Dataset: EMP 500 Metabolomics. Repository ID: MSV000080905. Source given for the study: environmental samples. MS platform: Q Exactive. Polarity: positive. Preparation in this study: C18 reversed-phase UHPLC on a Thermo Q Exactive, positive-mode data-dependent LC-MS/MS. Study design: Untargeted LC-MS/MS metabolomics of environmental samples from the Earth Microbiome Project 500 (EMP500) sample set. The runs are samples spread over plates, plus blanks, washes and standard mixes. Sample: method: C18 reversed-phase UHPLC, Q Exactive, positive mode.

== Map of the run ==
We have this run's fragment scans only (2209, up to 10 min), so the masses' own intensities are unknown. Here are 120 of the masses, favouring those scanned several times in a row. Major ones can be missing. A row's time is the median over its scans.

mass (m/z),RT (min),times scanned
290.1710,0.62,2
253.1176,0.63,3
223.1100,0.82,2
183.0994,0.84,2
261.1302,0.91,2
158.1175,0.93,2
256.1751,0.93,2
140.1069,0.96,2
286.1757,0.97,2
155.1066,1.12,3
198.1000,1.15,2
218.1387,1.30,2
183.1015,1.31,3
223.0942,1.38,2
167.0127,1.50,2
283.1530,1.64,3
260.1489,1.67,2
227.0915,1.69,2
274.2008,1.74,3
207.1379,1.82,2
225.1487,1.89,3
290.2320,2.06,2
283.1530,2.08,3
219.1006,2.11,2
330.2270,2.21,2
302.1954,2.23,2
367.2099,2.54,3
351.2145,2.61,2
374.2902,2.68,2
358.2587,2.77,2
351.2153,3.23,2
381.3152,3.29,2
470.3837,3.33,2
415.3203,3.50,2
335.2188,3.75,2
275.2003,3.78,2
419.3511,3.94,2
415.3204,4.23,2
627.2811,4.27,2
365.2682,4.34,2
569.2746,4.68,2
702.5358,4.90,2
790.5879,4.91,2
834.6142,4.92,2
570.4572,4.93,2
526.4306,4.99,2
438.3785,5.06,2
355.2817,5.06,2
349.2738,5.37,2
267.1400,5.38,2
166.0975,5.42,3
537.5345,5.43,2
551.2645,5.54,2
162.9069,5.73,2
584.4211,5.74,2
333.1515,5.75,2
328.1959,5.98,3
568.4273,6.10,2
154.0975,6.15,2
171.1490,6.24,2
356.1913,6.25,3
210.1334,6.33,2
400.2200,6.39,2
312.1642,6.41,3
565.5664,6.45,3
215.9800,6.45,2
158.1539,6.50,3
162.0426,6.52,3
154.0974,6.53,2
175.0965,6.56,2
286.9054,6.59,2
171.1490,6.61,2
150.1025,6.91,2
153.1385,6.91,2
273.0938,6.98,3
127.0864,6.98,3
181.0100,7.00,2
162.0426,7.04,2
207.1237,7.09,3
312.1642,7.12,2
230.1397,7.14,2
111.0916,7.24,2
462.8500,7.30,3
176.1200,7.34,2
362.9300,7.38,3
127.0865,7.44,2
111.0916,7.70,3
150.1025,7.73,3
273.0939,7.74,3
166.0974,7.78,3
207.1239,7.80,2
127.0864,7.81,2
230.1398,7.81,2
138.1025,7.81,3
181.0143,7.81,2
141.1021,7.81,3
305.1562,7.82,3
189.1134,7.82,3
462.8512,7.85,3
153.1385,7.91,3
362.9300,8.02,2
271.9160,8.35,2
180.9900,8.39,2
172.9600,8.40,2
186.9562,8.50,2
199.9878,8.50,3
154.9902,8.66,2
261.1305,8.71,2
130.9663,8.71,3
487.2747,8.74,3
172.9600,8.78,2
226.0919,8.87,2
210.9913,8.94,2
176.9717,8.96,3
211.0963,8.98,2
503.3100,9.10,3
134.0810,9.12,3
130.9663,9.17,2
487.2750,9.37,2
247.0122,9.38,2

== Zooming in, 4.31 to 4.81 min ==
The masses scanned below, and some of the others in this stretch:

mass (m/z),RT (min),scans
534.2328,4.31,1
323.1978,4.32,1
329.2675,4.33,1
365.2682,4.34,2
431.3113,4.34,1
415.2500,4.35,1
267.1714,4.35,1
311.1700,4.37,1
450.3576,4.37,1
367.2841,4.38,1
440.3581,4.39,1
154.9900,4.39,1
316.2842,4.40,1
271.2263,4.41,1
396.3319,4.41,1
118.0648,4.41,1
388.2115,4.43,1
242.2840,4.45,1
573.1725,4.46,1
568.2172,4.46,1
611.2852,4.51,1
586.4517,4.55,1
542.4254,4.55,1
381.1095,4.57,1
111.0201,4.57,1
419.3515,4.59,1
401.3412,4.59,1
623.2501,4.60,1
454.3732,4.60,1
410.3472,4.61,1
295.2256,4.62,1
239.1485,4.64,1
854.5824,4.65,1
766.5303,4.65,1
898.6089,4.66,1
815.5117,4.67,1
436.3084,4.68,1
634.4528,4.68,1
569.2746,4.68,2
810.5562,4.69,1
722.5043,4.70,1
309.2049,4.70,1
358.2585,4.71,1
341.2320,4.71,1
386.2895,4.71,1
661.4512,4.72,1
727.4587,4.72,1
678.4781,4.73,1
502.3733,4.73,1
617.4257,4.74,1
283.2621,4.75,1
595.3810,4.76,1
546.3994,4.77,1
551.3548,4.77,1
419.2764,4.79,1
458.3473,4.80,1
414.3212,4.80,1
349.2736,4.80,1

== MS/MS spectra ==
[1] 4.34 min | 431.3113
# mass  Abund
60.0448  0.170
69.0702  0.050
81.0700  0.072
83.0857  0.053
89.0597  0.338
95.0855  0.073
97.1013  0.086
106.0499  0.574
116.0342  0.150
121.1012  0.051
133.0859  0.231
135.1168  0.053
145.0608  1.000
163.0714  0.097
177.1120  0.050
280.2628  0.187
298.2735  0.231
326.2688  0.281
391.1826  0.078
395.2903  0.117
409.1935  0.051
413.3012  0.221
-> Likely formula C22H42N2O6 ([M+H]+, ion C22H43N2O6+). Confidence 0.96. Likely class: Carboxylic acids and derivatives.
Assigned peaks: 60.0448 C2H6NO+; 69.0702 C5H9+; 81.0700 C6H9+; 83.0857 C6H11+; 95.0855 C7H11+; 97.1013 C7H13+; 106.0499 C3H8NO3+; 116.0342 C4H6NO3+; 121.1012 C9H13+; 135.1168 C10H15+; 145.0608 C5H9N2O3+; 163.0714 C5H11N2O4+; 280.2628 C18H34NO+; 298.2735 C18H36NO2+; 326.2688 C19H36NO3+; 395.2903 C22H39N2O4+; 413.3012 C22H41N2O5+

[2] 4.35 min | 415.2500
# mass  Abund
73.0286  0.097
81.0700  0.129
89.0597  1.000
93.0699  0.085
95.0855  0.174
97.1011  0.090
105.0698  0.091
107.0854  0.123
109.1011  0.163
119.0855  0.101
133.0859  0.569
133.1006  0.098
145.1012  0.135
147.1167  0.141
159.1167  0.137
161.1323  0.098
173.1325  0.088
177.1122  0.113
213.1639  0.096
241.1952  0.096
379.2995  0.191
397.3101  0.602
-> Low-mass fragments fit 173.1325 C13H17+, 161.1323 C12H17+, 159.1167 C12H15+, 147.1167 C11H15+, 145.1012 C11H13+, 133.1006 C10H13+, 119.0855 C9H11+, 109.1011 C8H13+, 107.0854 C8H11+, 105.0698 C8H9+, 97.1011 C7H13+, 95.0855 C7H11+, 93.0699 C7H9+, 89.0597 C4H9O2+, 81.0700 C6H9+, 73.0286 C3H5O2+. No formula scored well. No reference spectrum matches.

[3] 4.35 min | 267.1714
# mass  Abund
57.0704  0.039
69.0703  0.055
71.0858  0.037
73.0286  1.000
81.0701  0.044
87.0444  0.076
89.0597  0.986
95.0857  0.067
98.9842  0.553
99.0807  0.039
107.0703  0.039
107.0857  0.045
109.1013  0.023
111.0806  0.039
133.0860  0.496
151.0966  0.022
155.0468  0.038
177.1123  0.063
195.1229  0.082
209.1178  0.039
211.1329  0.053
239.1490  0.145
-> Ion formula C12H28O4P+; adduct and structure open. This scan alone may not settle the call.

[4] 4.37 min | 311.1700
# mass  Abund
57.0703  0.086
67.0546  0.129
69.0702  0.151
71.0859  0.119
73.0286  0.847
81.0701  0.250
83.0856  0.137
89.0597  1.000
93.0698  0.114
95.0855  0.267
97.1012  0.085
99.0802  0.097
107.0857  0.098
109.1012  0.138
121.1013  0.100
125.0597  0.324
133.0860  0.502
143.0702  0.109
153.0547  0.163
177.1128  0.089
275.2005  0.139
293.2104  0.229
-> Likely formula C13H26O8 ([M+H]+, ion C13H27O8+). Confidence 0.76.
Structure candidates for C13H26O8 [M+H]+, most likely first: O=COCCOCCOCCOCCOCCOCCO, p=0.48; O=C(O)CCOCCOCCOCCOCCOCCO, p=0.04; something else, p=0.48
Assigned peaks: 57.0703 C4H9+; 67.0546 C5H7+; 69.0702 C5H9+; 71.0859 C5H11+; 73.0286 C3H5O2+; 81.0701 C6H9+; 83.0856 C6H11+; 89.0597 C4H9O2+; 93.0698 C7H9+; 95.0855 C7H11+; 97.1012 C7H13+; 99.0802 C6H11O+; 107.0857 C8H11+; 109.1012 C8H13+; 121.1013 C9H13+; 125.0597 C7H9O2+; 133.0860 C6H13O3+; 143.0702 C7H11O3+; 153.0547 C8H9O3+; 177.1128 C8H17O4+

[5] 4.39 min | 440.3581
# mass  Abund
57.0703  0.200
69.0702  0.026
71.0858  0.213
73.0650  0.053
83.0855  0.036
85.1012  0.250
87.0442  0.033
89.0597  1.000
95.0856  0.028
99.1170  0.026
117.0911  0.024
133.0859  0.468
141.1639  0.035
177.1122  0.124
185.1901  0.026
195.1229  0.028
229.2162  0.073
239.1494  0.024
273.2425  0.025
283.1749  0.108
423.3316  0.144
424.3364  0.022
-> Tentatively CCCCCCCCCCOCCOCCOCCOCCOCCOCCO or a related isomer (C22H46O7, [M+NH4]+). Confidence 0.64. Likely class: Organooxygen compounds.
Assigned peaks: 57.0703 C4H9+; 71.0858 C5H11+; 73.0650 C4H9O+; 85.1012 C6H13+; 89.0597 C4H9O2+; 133.0859 C6H13O3+; 177.1122 C8H17O4+; 229.2162 C14H29O2+; 283.1749 C12H27O7+; 423.3316 C22H47O7+

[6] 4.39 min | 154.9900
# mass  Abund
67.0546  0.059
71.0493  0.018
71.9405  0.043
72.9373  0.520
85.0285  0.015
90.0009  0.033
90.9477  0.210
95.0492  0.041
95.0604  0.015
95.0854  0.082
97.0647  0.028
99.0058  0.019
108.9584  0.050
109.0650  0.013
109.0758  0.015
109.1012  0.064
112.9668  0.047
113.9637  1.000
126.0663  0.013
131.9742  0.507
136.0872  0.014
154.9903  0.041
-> Likely inorganic or metal-containing ion. Confidence 0.80.

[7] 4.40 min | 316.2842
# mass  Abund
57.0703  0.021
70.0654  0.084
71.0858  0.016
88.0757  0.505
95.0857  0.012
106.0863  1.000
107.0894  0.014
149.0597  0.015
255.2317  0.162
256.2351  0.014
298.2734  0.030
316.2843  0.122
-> [M+H]+ of C18H37NO3; probably N,N-bis(2-hydroxyethyl)tetradecanamide, CCCCCCCCCCCCCC(=O)N(CCO)CCO or a near isomer. Confidence 0.73. Likely class: Fatty Acyls.
Assigned peaks: 70.0654 C4H8N+; 88.0757 C4H10NO+; 106.0863 C4H12NO2+; 255.2317 C16H31O2+; 316.2843 C18H38NO3+ (precursor)

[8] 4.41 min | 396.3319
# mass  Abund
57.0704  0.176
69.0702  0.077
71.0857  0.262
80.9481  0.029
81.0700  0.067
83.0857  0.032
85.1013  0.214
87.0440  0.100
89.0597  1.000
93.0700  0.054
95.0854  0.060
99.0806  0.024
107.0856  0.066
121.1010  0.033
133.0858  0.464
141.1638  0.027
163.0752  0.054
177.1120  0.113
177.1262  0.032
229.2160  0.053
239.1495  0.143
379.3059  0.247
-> Tentatively 2-[2-[2-[2-(2-decoxyethoxy)ethoxy]ethoxy]ethoxy]ethanol, CCCCCCCCCCOCCOCCOCCOCCOCCO or a related isomer (C20H42O6, [M+NH4]+). Confidence 0.51. Likely class: Organooxygen compounds.
Assigned peaks: 57.0704 C4H9+; 69.0702 C5H9+; 71.0857 C5H11+; 81.0700 C6H9+; 85.1013 C6H13+; 87.0440 C4H7O2+; 89.0597 C4H9O2+; 93.0700 C7H9+; 95.0854 C7H11+; 107.0856 C8H11+; 133.0858 C6H13O3+; 177.1120 C8H17O4+; 239.1495 C10H23O6+; 379.3059 C20H43O6+

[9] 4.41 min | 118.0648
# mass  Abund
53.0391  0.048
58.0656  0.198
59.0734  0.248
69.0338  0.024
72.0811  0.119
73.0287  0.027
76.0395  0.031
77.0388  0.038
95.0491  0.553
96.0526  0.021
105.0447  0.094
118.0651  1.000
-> Ion formula C8H8N+; adduct and structure open.

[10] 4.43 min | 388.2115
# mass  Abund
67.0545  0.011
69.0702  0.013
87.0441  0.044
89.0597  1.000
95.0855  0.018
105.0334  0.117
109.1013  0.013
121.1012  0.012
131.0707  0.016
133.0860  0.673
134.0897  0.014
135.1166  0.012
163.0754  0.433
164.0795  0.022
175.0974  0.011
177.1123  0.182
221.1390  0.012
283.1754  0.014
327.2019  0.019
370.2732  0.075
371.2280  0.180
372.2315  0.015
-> Best ion formula, uncertain: C22H30NO5+. Confidence 0.64.
Assigned peaks: 87.0441 C4H7O2+; 105.0334 C7H5O+; 163.0754 C10H11O2+

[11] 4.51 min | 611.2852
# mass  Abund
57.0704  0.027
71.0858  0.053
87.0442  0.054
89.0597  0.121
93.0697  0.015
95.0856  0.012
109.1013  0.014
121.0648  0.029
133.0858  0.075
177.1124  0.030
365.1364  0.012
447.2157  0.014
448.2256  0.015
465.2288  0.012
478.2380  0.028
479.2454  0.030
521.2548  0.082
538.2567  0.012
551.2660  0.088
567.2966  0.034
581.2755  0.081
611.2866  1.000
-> Best ion formula, uncertain: C35H39N4O6+. Confidence 0.57.
Assigned peaks: 57.0704 C4H9+; 71.0858 C5H11+; 87.0442 C4H7O2+; 93.0697 C7H9+; 95.0856 C7H11+; 109.1013 C8H13+; 121.0648 C8H9O+; 365.1364 C20H19N3O4+•; 465.2288 C29H29N4O2+; 478.2380 C32H32NO3+; 479.2454 C30H31N4O2+; 521.2548 C32H33N4O3+; 538.2567 C34H36NO5+; 551.2660 C33H35N4O4+; 567.2966 C34H39N4O4+; 581.2755 C34H37N4O5+; 611.2866 C35H39N4O6+ (precursor)

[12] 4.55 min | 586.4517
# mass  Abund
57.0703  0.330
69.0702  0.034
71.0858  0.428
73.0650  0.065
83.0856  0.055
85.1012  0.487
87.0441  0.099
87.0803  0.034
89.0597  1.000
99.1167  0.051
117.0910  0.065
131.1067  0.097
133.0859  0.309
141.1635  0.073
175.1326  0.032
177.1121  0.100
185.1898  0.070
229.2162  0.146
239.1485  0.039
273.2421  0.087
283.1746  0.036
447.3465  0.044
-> Tentatively CCCCCCCCCCCOCCOCCOCCOCCOCCOCCOCCOCCOCCO or a related isomer (C29H60O10, [M+NH4]+). Confidence 0.59. Likely class: Organooxygen compounds.
Assigned peaks: 57.0703 C4H9+; 71.0858 C5H11+; 73.0650 C4H9O+; 83.0856 C6H11+; 85.1012 C6H13+; 87.0441 C4H7O2+; 89.0597 C4H9O2+; 99.1167 C7H15+; 117.0910 C6H13O2+; 131.1067 C7H15O2+; 133.0859 C6H13O3+; 141.1635 C10H21+; 177.1121 C8H17O4+; 185.1898 C12H25O+; 229.2162 C14H29O2+; 273.2421 C16H33O3+

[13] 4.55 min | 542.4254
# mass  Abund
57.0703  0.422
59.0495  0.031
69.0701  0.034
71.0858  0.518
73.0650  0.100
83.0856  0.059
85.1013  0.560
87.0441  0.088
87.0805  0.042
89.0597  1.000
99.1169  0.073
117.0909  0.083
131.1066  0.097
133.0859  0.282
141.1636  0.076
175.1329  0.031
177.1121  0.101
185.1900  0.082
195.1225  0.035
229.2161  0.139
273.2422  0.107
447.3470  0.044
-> Tentatively CCCCCCCCCCOCC(C)OCCOCCOCCOCCOCCOCCOCCO or a related isomer (C27H56O9, [M+NH4]+). Confidence 0.51. Likely class: Organooxygen compounds.
Structure candidates for C27H56O9 [M+NH4]+, most likely first: CCCCCCCCCCOCC(C)OCCOCCOCCOCCOCCOCCOCCO, p=0.39; CCCCCCCCCCOCCCOCCOCCOCCOCCOCCOCCOCCO (in silico), p=0.04; CCCCCCCCCCCOCCOCCOCCOCCOCCOCCOCCOCCO, p=0.03; something else, p=0.54
Assigned peaks: 57.0703 C4H9+; 71.0858 C5H11+; 73.0650 C4H9O+; 83.0856 C6H11+; 85.1013 C6H13+; 87.0441 C4H7O2+; 87.0805 C5H11O+; 89.0597 C4H9O2+; 99.1169 C7H15+; 117.0909 C6H13O2+; 131.1066 C7H15O2+; 133.0859 C6H13O3+; 141.1636 C10H21+; 177.1121 C8H17O4+; 185.1900 C12H25O+; 229.2161 C14H29O2+; 273.2422 C16H33O3+

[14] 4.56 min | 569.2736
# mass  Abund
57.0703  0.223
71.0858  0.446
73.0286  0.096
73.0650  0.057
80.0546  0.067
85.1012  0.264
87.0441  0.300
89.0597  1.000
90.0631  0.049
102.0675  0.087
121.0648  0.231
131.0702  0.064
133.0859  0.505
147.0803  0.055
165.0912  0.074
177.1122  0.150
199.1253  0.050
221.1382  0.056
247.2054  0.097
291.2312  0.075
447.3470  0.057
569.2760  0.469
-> Tentative formulas, best first: C32H41O9+, score 0.81. Under C32H41O9+: fragment formulas: 291.2312 C19H31O2+, 247.2054 C17H27O+, 165.0912 C10H13O2+, 147.0803 C10H11O+, 131.0702 C6H11O3+, 121.0648 C8H9O+, 87.0441 C4H7O2+, 85.1012 C6H13+, 73.0650 C4H9O+, 73.0286 C3H5O2+, 71.0858 C5H11+, 57.0703 C4H9+. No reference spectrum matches.

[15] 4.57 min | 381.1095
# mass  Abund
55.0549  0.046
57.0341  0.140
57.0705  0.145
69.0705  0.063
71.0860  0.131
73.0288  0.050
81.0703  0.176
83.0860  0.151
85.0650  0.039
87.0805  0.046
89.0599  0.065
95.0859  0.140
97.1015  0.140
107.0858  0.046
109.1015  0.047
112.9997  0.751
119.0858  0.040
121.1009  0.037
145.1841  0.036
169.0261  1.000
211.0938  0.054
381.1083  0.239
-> Low-mass fragments fit 97.1015 C7H13+, 95.0859 C7H11+, 89.0599 C4H9O2+, 83.0860 C6H11+, 81.0703 C6H9+, 73.0288 C3H5O2+, 71.0860 C5H11+, 69.0705 C5H9+, 57.0705 C4H9+, 57.0341 C3H5O+. Tentative formulas, best first: C18H22O7P+, score 0.21. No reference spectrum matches.

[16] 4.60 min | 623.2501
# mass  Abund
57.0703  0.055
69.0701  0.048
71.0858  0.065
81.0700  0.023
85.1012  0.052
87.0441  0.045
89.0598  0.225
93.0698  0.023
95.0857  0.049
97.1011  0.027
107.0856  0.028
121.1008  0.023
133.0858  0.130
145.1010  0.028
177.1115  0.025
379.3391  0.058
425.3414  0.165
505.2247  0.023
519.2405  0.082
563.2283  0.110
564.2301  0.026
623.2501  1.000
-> Precursor loses C2H4O2 to 563.2283. Low-mass fragments fit 145.1010 C11H13+, 121.1008 C9H13+, 107.0856 C8H11+, 97.1011 C7H13+, 95.0857 C7H11+, 93.0698 C7H9+, 89.0598 C4H9O2+, 87.0441 C4H7O2+, 85.1012 C6H13+, 81.0700 C6H9+, 71.0858 C5H11+, 69.0701 C5H9+, 57.0703 C4H9+. No formula scored well. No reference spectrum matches.

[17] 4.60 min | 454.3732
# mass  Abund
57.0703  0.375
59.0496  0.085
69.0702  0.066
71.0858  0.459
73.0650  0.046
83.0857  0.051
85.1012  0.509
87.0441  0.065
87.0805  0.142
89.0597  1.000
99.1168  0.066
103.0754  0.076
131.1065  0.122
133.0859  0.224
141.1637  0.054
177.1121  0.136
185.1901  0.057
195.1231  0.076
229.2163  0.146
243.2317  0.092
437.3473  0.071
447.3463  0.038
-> Likely formula C23H48O7 ([M+NH4]+, ion C23H52NO7+). Confidence 0.97. Likely class: Organooxygen compounds.
Structure candidates for C23H48O7 [M+NH4]+, most likely first: CCCCCCCCCOCC(C)OCC(C)OCCOCCOCCOCCO (in silico), p=0.17; CCCCCCCCCCCOCCOCCOCCOCCOCCOCCO, p=0.03; something else, p=0.80
Assigned peaks: 57.0703 C4H9+; 59.0496 C3H7O+; 69.0702 C5H9+; 71.0858 C5H11+; 73.0650 C4H9O+; 83.0857 C6H11+; 85.1012 C6H13+; 87.0441 C4H7O2+; 87.0805 C5H11O+; 89.0597 C4H9O2+; 99.1168 C7H15+; 103.0754 C5H11O2+; 131.1065 C7H15O2+; 133.0859 C6H13O3+; 141.1637 C10H21+; 177.1121 C8H17O4+; 185.1901 C12H25O+; 195.1231 C8H19O5+; 229.2163 C14H29O2+; 243.2317 C15H31O2+; 437.3473 C23H49O7+

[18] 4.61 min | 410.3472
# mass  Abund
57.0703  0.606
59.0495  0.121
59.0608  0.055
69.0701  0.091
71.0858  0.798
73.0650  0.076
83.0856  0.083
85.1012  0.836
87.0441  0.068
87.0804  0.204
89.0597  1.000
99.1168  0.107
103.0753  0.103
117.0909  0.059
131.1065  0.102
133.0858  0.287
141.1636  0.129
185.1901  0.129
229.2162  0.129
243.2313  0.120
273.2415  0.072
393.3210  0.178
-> Likely formula C21H44O6 ([M+NH4]+, ion C21H48NO6+). Confidence 0.94. Likely class: Organooxygen compounds.
Structure candidates for C21H44O6 [M+NH4]+, most likely first: CCCCCCCCCCOCCCOCCOCCOCCOCCO (in silico), p=0.06; CCCCCCCCCCOCC(C)OCCOCCOCCOCCO (in silico), p=0.05; something else, p=0.89
Assigned peaks: 57.0703 C4H9+; 59.0495 C3H7O+; 69.0701 C5H9+; 71.0858 C5H11+; 73.0650 C4H9O+; 83.0856 C6H11+; 85.1012 C6H13+; 87.0441 C4H7O2+; 87.0804 C5H11O+; 99.1168 C7H15+; 103.0753 C5H11O2+; 117.0909 C6H13O2+; 131.1065 C7H15O2+; 141.1636 C10H21+; 185.1901 C12H25O+; 393.3210 C21H45O6+

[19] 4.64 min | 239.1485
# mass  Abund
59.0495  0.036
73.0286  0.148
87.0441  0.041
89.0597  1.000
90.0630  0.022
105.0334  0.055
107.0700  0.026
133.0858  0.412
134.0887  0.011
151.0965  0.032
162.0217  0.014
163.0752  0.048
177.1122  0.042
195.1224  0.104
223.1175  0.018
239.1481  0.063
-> Likely pentaethylene glycol, OCCOCCOCCOCCOCCO (C10H22O6, [M+H]+). Confidence 0.87. Likely class: Organooxygen compounds.
Structure candidates for C10H22O6 [M+H]+, most likely first: pentaethylene glycol, OCCOCCOCCOCCOCCO, p=0.87; something else, p=0.13
Assigned peaks: 73.0286 C3H5O2+; 87.0441 C4H7O2+; 89.0597 C4H9O2+ from *CCOCCO; 105.0334 C7H5O+; 133.0858 C6H13O3+ from *CCOCCOCCO; 177.1122 C8H17O4+ from *CCOCCOCCOCCO; 195.1224 C8H19O5+; 239.1481 C10H23O6+ (precursor)

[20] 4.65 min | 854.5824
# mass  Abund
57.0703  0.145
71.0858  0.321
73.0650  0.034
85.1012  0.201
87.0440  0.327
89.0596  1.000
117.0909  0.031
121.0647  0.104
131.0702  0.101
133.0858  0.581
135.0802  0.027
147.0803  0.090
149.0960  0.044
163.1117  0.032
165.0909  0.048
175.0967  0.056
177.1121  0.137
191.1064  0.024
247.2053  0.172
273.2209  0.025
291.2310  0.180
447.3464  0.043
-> Tentatively CCCCCCCCCc1ccc(OCCOCCOCCOCCOCCOCCOCCOCCOCCOCCOCCOCCOCCOCCO)cc1 or a related isomer (C43H80O15, [M+NH4]+). Confidence 0.52. Likely class: Phenol ethers.
Structure candidates for C43H80O15 [M+NH4]+, most likely first: CCCCCCCCCc1ccc(OCCOCCOCCOCCOCCOCCOCCOCCOCCOCCOCCOCCOCCOCCO)cc1, p=0.33; CCC(C)CCC(CC)c1ccc(OCCOCCOCCOCCOCCOCCOCCOCCOCCOCCOCCOCCOCCOCCO)cc1, p=0.06; CCCCCCC(C)(C)c1ccc(OCCOCCOCCOCCOCCOCCOCCOCCOCCOCCOCCOCCOCCOCCO)cc1, p=0.04; something else, p=0.57
Assigned peaks: 57.0703 C4H9+; 71.0858 C5H11+; 85.1012 C6H13+; 87.0440 C4H7O2+; 89.0596 C4H9O2+; 121.0647 C8H9O+; 131.0702 C6H11O3+; 133.0858 C6H13O3+; 147.0803 C10H11O+; 149.0960 C10H13O+; 165.0909 C10H13O2+; 175.0967 C8H15O4+; 177.1121 C8H17O4+; 247.2053 C17H27O+; 291.2310 C19H31O2+; 447.3464 C28H47O4+

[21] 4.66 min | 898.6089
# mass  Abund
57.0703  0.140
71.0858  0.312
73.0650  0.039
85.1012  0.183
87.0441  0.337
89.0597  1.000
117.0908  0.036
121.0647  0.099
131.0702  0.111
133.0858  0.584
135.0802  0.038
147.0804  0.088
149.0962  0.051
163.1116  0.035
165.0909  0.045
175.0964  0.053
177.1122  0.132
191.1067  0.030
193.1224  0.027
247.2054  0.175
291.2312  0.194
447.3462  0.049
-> Tentatively CCCCCCCCCc1ccc(OCCOCCOCCOCCOCCOCCOCCOCCOCCOCCOCCOCCOCCOCCOCCO)cc1 or a related isomer (C45H84O16, [M+NH4]+). Confidence 0.52.
Structure candidates for C45H84O16 [M+NH4]+, most likely first: CCCCCCCCCc1ccc(OCCOCCOCCOCCOCCOCCOCCOCCOCCOCCOCCOCCOCCOCCOCCO)cc1, p=0.39; CCC(C)CCC(CC)c1ccc(OCCOCCOCCOCCOCCOCCOCCOCCOCCOCCOCCOCCOCCOCCOCCO)cc1, p=0.04; something else, p=0.57
Assigned peaks: 57.0703 C4H9+; 71.0858 C5H11+; 85.1012 C6H13+; 87.0441 C4H7O2+; 89.0597 C4H9O2+; 121.0647 C8H9O+; 131.0702 C6H11O3+; 133.0858 C6H13O3+; 147.0804 C10H11O+; 149.0962 C10H13O+; 165.0909 C10H13O2+; 175.0964 C8H15O4+; 177.1122 C8H17O4+; 247.2054 C17H27O+; 291.2312 C19H31O2+; 447.3462 C28H47O4+

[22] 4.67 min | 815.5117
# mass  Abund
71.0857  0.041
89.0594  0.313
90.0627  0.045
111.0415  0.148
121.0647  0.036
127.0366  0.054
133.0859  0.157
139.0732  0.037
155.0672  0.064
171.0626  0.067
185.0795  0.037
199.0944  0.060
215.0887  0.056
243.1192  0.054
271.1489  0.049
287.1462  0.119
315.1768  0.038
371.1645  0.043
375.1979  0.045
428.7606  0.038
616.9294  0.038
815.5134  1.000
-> Likely formula C41H76O14 ([M+Na]+, ion C41H76NaO14+). Confidence 0.88.
Structure candidates for C41H76O14 [M+Na]+, most likely first: CCCCCCCCCc1ccc(OCCOCCOCCOCCOCCOCCOCCOCCOCCOCCOCCOCCOCCO)cc1, p=0.31; CCCCCCC(C)(C)c1ccc(OCCOCCOCCOCCOCCOCCOCCOCCOCCOCCOCCOCCOCCO)cc1, p=0.10; something else, p=0.59
Assigned peaks: 71.0857 C5H11+; 89.0594 C4H9O2+; 111.0415 C4H8NaO2+; 121.0647 C8H9O+; 127.0366 C4H8NaO3+; 133.0859 C6H13O3+; 139.0732 C6H12NaO2+; 155.0672 C6H12NaO3+; 171.0626 C6H12NaO4+; 199.0944 C8H16NaO4+; 215.0887 C8H16NaO5+; 243.1192 C10H20NaO5+; 271.1489 C21H19+; 287.1462 C12H24NaO6+; 315.1768 C14H28NaO6+; 371.1645 C25H23O3+; 375.1979 C16H32NaO8+; 815.5134 C41H76NaO14+ (precursor)

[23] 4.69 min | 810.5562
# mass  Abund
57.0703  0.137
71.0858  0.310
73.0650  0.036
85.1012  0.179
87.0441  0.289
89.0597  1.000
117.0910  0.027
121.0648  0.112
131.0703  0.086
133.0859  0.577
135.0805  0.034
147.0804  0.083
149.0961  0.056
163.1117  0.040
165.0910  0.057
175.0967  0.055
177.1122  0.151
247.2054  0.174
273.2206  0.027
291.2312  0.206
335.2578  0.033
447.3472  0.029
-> Comes out with scan 22, and the two masses fit one molecule, C41H76O14, as [M+Na]+ there and [M+NH4]+ here. Tentatively CCCCCCCCCc1ccc(OCCOCCOCCOCCOCCOCCOCCOCCOCCOCCOCCOCCOCCO)cc1 or a related isomer (C41H76O14, [M+NH4]+). Confidence 0.52.
Structure candidates for C41H76O14 [M+NH4]+, most likely first: CCCCCCCCCc1ccc(OCCOCCOCCOCCOCCOCCOCCOCCOCCOCCOCCOCCOCCO)cc1, p=0.23; CCCCCCC(C)(C)c1ccc(OCCOCCOCCOCCOCCOCCOCCOCCOCCOCCOCCOCCOCCO)cc1, p=0.05; CCC(C)CCC(CC)c1ccc(OCCOCCOCCOCCOCCOCCOCCOCCOCCOCCOCCOCCOCCO)cc1, p=0.05; CCCCCC(C)(CC)c1ccc(OCCOCCOCCOCCOCCOCCOCCOCCOCCOCCOCCOCCOCCO)cc1, p=0.03; something else, p=0.64
Assigned peaks: 57.0703 C4H9+; 71.0858 C5H11+; 85.1012 C6H13+; 87.0441 C4H7O2+; 89.0597 C4H9O2+; 121.0648 C8H9O+; 131.0703 C6H11O3+; 133.0859 C6H13O3+; 147.0804 C10H11O+; 149.0961 C10H13O+; 165.0910 C10H13O2+; 175.0967 C8H15O4+; 177.1122 C8H17O4+; 247.2054 C17H27O+; 291.2312 C19H31O2+

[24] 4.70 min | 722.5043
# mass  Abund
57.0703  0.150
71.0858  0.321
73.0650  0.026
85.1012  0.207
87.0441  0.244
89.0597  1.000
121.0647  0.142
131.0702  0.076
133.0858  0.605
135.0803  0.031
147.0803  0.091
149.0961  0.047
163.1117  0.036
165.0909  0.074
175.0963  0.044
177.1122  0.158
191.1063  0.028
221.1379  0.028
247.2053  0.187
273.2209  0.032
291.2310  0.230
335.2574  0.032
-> Tentatively CCCCCCCCCc1ccc(OCCOCCOCCOCCOCCOCCOCCOCCOCCOCCOCCO)cc1 or a related isomer (C37H68O12, [M+NH4]+). Confidence 0.53. Likely class: Phenol ethers.
Structure candidates for C37H68O12 [M+NH4]+, most likely first: CCCCCCCCCc1ccc(OCCOCCOCCOCCOCCOCCOCCOCCOCCOCCOCCO)cc1, p=0.37; CCCCCCC(C)(C)c1ccc(OCCOCCOCCOCCOCCOCCOCCOCCOCCOCCOCCO)cc1, p=0.11; CCC(C)CCC(CC)c1ccc(OCCOCCOCCOCCOCCOCCOCCOCCOCCOCCOCCO)cc1, p=0.06; something else, p=0.46
Assigned peaks: 57.0703 C4H9+; 71.0858 C5H11+; 85.1012 C6H13+; 87.0441 C4H7O2+; 89.0597 C4H9O2+; 121.0647 C8H9O+; 131.0702 C6H11O3+; 133.0858 C6H13O3+; 147.0803 C10H11O+; 149.0961 C10H13O+; 165.0909 C10H13O2+; 175.0963 C8H15O4+; 177.1122 C8H17O4+; 247.2053 C17H27O+; 291.2310 C19H31O2+

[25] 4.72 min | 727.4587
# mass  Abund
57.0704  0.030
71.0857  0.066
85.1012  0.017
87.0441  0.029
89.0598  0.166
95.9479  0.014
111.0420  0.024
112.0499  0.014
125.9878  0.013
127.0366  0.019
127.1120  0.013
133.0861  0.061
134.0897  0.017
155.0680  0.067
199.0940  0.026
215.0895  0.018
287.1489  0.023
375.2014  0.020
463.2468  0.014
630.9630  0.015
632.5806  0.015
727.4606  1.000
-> Appears at about the same time as scan 24, and together they fit one molecule, C37H68O12, as [M+NH4]+ there and [M+Na]+ here. Tentatively CCCCCCCCCc1ccc(OCCOCCOCCOCCOCCOCCOCCOCCOCCOCCOCCO)cc1 or a related isomer (C37H68O12, [M+Na]+). This ion alone may not settle the call. Confidence 0.51.
Assigned peaks: 57.0704 C4H9+; 71.0857 C5H11+; 85.1012 C6H13+; 87.0441 C4H7O2+; 89.0598 C4H9O2+; 111.0420 C4H8NaO2+; 127.0366 C4H8NaO3+; 127.1120 C8H15O+; 133.0861 C6H13O3+; 155.0680 C6H12NaO3+; 199.0940 C8H16NaO4+; 215.0895 C8H16NaO5+; 287.1489 C14H23O6+; 375.2014 C18H31O8+; 727.4606 C37H68NaO12+ (precursor)

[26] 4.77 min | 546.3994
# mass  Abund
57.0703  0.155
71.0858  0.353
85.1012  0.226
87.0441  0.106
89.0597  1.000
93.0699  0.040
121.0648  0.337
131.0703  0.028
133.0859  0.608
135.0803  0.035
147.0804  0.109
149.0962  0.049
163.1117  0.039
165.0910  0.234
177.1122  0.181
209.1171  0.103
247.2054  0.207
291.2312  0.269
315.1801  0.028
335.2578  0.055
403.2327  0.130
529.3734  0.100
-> Tentatively CCCCCCCCCc1ccc(OCCOCCOCCOCCOCCOCCOCCO)cc1 or a related isomer (C29H52O8, [M+NH4]+). Confidence 0.52. Likely class: Benzene and substituted derivatives.
Structure candidates for C29H52O8 [M+NH4]+, most likely first: CCCCCCCCCc1ccc(OCCOCCOCCOCCOCCOCCOCCO)cc1, p=0.22; CCCCCCC(C)(C)c1ccc(OCCOCCOCCOCCOCCOCCOCCO)cc1, p=0.18; something else, p=0.60
Assigned peaks: 57.0703 C4H9+; 71.0858 C5H11+; 85.1012 C6H13+; 87.0441 C4H7O2+; 121.0648 C8H9O+; 147.0804 C10H11O+; 149.0962 C10H13O+; 165.0910 C10H13O2+; 209.1171 C12H17O3+; 247.2054 C17H27O+; 291.2312 C19H31O2+; 403.2327 C20H35O8+; 529.3734 C29H53O8+

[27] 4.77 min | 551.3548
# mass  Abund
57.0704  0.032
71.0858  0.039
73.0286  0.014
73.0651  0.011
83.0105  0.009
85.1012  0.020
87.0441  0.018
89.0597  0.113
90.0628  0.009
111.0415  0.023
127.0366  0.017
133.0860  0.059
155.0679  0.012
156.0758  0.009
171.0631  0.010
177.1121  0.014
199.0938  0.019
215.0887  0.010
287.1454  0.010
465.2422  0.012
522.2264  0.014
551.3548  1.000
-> Appears at about the same time as scan 26, and together they fit one molecule, C29H52O8, as [M+NH4]+ there and [M+Na]+ here. So this ion is probably C29H52NaO8+.
Structure candidates for C29H52O8 [M+Na]+, most likely first: CCCCCCC(C)(C)c1ccc(OCCOCCOCCOCCOCCOCCOCCO)cc1, p=0.36; CCCCCCCCCc1ccc(OCCOCCOCCOCCOCCOCCOCCO)cc1, p=0.05; something else, p=0.59
Assigned peaks: 57.0704 C4H9+; 71.0858 C5H11+; 73.0286 C3H5O2+; 73.0651 C4H9O+; 83.0105 C2H4NaO2+; 85.1012 C6H13+; 87.0441 C4H7O2+; 111.0415 C4H8NaO2+; 127.0366 C4H8NaO3+; 155.0679 C6H12NaO3+; 171.0631 C6H12NaO4+; 199.0938 C8H16NaO4+; 215.0887 C8H16NaO5+; 287.1454 C12H24NaO6+; 551.3548 C29H52NaO8+ (precursor)

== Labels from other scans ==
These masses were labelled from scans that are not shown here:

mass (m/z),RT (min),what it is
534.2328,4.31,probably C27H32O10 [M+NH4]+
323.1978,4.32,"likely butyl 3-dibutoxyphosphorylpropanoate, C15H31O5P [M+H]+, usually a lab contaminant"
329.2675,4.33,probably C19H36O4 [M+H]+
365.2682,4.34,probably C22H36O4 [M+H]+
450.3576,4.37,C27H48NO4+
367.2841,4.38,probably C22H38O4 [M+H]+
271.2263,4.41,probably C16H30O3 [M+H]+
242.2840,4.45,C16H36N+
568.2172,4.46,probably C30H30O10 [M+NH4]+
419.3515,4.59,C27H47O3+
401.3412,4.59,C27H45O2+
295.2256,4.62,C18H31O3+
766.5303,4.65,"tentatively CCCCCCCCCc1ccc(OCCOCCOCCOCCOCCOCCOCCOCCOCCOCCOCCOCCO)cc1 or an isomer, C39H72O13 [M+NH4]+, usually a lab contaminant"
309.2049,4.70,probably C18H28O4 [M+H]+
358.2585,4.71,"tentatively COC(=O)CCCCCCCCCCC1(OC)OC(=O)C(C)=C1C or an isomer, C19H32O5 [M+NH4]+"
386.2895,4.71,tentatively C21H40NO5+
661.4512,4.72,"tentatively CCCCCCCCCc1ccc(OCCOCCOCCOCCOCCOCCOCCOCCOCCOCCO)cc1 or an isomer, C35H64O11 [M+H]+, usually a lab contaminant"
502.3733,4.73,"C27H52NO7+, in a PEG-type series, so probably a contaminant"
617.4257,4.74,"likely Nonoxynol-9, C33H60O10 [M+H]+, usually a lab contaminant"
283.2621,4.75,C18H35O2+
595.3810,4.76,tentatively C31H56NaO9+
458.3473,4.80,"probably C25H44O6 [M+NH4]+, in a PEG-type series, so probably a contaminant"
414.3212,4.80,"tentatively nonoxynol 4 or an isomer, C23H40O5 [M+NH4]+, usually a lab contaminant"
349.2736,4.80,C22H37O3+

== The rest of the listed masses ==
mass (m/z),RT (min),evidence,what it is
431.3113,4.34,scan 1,probably C22H42N2O6 [M+H]+
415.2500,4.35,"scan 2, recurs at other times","unknown (perhaps background, or a peak's tail)"
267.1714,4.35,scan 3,probably C12H28O4P+
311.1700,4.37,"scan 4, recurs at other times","probably C13H26O8 [M+H]+ (perhaps background, or a peak's tail)"
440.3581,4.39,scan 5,"tentatively CCCCCCCCCCOCCOCCOCCOCCOCCOCCO or an isomer, C22H46O7 [M+NH4]+, usually a lab contaminant"
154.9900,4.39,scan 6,probably an inorganic or metal-containing ion
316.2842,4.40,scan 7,"likely N,N-bis(2-hydroxyethyl)tetradecanamide or an isomer, C18H37NO3 [M+H]+, usually a lab contaminant"
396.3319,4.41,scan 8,"tentatively 2-[2-[2-[2-(2-decoxyethoxy)ethoxy]ethoxy]ethoxy]ethanol or an isomer, C20H42O6 [M+NH4]+, usually a lab contaminant"
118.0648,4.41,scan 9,probably C8H8N+
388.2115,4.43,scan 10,tentatively C22H30NO5+
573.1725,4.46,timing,probably [M+Na]+ of the molecule that gives 568.2172 (C30H30O10)
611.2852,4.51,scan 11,tentatively C35H39N4O6+
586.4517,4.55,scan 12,"tentatively CCCCCCCCCCCOCCOCCOCCOCCOCCOCCOCCOCCOCCO or an isomer, C29H60O10 [M+NH4]+, usually a lab contaminant"
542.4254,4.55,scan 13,"tentatively CCCCCCCCCCOCC(C)OCCOCCOCCOCCOCCOCCOCCO or an isomer, C27H56O9 [M+NH4]+, usually a lab contaminant"
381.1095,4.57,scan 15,unknown
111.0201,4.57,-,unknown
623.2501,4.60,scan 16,unknown
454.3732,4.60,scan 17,"probably C23H48O7 [M+NH4]+, in a PEG-type series, so probably a contaminant"
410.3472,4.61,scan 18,"probably C21H44O6 [M+NH4]+, in a PEG-type series, so probably a contaminant"
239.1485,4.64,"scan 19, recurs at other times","likely pentaethylene glycol, C10H22O6 [M+H]+, usually a lab contaminant (perhaps background, or a peak's tail)"
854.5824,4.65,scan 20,"tentatively CCCCCCCCCc1ccc(OCCOCCOCCOCCOCCOCCOCCOCCOCCOCCOCCOCCOCCOCCO)cc1 or an isomer, C43H80O15 [M+NH4]+, usually a lab contaminant"
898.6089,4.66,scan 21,"tentatively CCCCCCCCCc1ccc(OCCOCCOCCOCCOCCOCCOCCOCCOCCOCCOCCOCCOCCOCCOCCO)cc1 or an isomer, C45H84O16 [M+NH4]+, usually a lab contaminant"
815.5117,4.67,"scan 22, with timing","probably [M+Na]+ of the molecule that gives 810.5562 (C41H76O14), usually a lab contaminant"
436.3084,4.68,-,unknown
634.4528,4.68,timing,"probably [M+NH4]+ of the molecule that gives 617.4257 (likely Nonoxynol-9), usually a lab contaminant"
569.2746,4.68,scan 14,unknown
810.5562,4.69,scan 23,"tentatively CCCCCCCCCc1ccc(OCCOCCOCCOCCOCCOCCOCCOCCOCCOCCOCCOCCOCCO)cc1 or an isomer, C41H76O14 [M+NH4]+, usually a lab contaminant"
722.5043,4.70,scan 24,"tentatively CCCCCCCCCc1ccc(OCCOCCOCCOCCOCCOCCOCCOCCOCCOCCOCCO)cc1 or an isomer, C37H68O12 [M+NH4]+, usually a lab contaminant"
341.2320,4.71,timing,probably [M+H]+ of the molecule that gives 358.2585 (tentatively COC(=O)CCCCCCCCCCC1(OC)OC(=O)C(C)=C1C or an isomer)
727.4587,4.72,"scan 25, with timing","probably [M+Na]+ of the molecule that gives 722.5043 (C37H68O12), usually a lab contaminant"
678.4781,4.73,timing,"probably [M+NH4]+ of the molecule that gives 661.4512 (C35H64O11), usually a lab contaminant"
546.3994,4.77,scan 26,"tentatively CCCCCCCCCc1ccc(OCCOCCOCCOCCOCCOCCOCCO)cc1 or an isomer, C29H52O8 [M+NH4]+, usually a lab contaminant"
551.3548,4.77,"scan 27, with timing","probably [M+Na]+ of the molecule that gives 546.3994 (tentatively CCCCCCCCCc1ccc(OCCOCCOCCOCCOCCOCCOCCO)cc1 or an isomer), usually a lab contaminant"
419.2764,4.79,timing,"probably [M+Na]+ of the molecule that gives 414.3212 (tentatively nonoxynol 4 or an isomer), usually a lab contaminant"

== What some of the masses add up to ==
- At 4.46 min, 2 masses probably come from one molecule, C30H30O10: 568.2172 [M+NH4]+ and 573.1725 [M+Na]+.
- At 4.69 min, 2 masses probably come from one molecule, tentatively CCCCCCCCCc1ccc(OCCOCCOCCOCCOCCOCCOCCOCCOCCOCCOCCOCCOCCO)cc1 or an isomer (C41H76O14), usually a lab contaminant: 810.5562 [M+NH4]+ and 815.5117 [M+Na]+.
- At 4.70 min, 2 masses probably come from one molecule, tentatively CCCCCCCCCc1ccc(OCCOCCOCCOCCOCCOCCOCCOCCOCCOCCOCCO)cc1 or an isomer (C37H68O12), usually a lab contaminant: 722.5043 [M+NH4]+ and 727.4587 [M+Na]+.
- At 4.71 min, 2 masses probably come from one molecule, tentatively COC(=O)CCCCCCCCCCC1(OC)OC(=O)C(C)=C1C or an isomer (C19H32O5): 358.2585 [M+NH4]+ and 341.2320 [M+H]+.
- At 4.72 min, 2 masses probably come from one molecule, tentatively CCCCCCCCCc1ccc(OCCOCCOCCOCCOCCOCCOCCOCCOCCOCCO)cc1 or an isomer (C35H64O11), usually a lab contaminant: 661.4512 [M+H]+ and 678.4781 [M+NH4]+.
- At 4.74 min, 2 masses probably come from one molecule, likely Nonoxynol-9 (C33H60O10), usually a lab contaminant: 617.4257 [M+H]+ and 634.4528 [M+NH4]+.
- At 4.77 min, 2 masses probably come from one molecule, tentatively CCCCCCCCCc1ccc(OCCOCCOCCOCCOCCOCCOCCO)cc1 or an isomer (C29H52O8), usually a lab contaminant: 546.3994 [M+NH4]+ and 551.3548 [M+Na]+.
- At 4.80 min, 2 masses probably come from one molecule, tentatively nonoxynol 4 or an isomer (C23H40O5), usually a lab contaminant: 414.3212 [M+NH4]+ and 419.2764 [M+Na]+.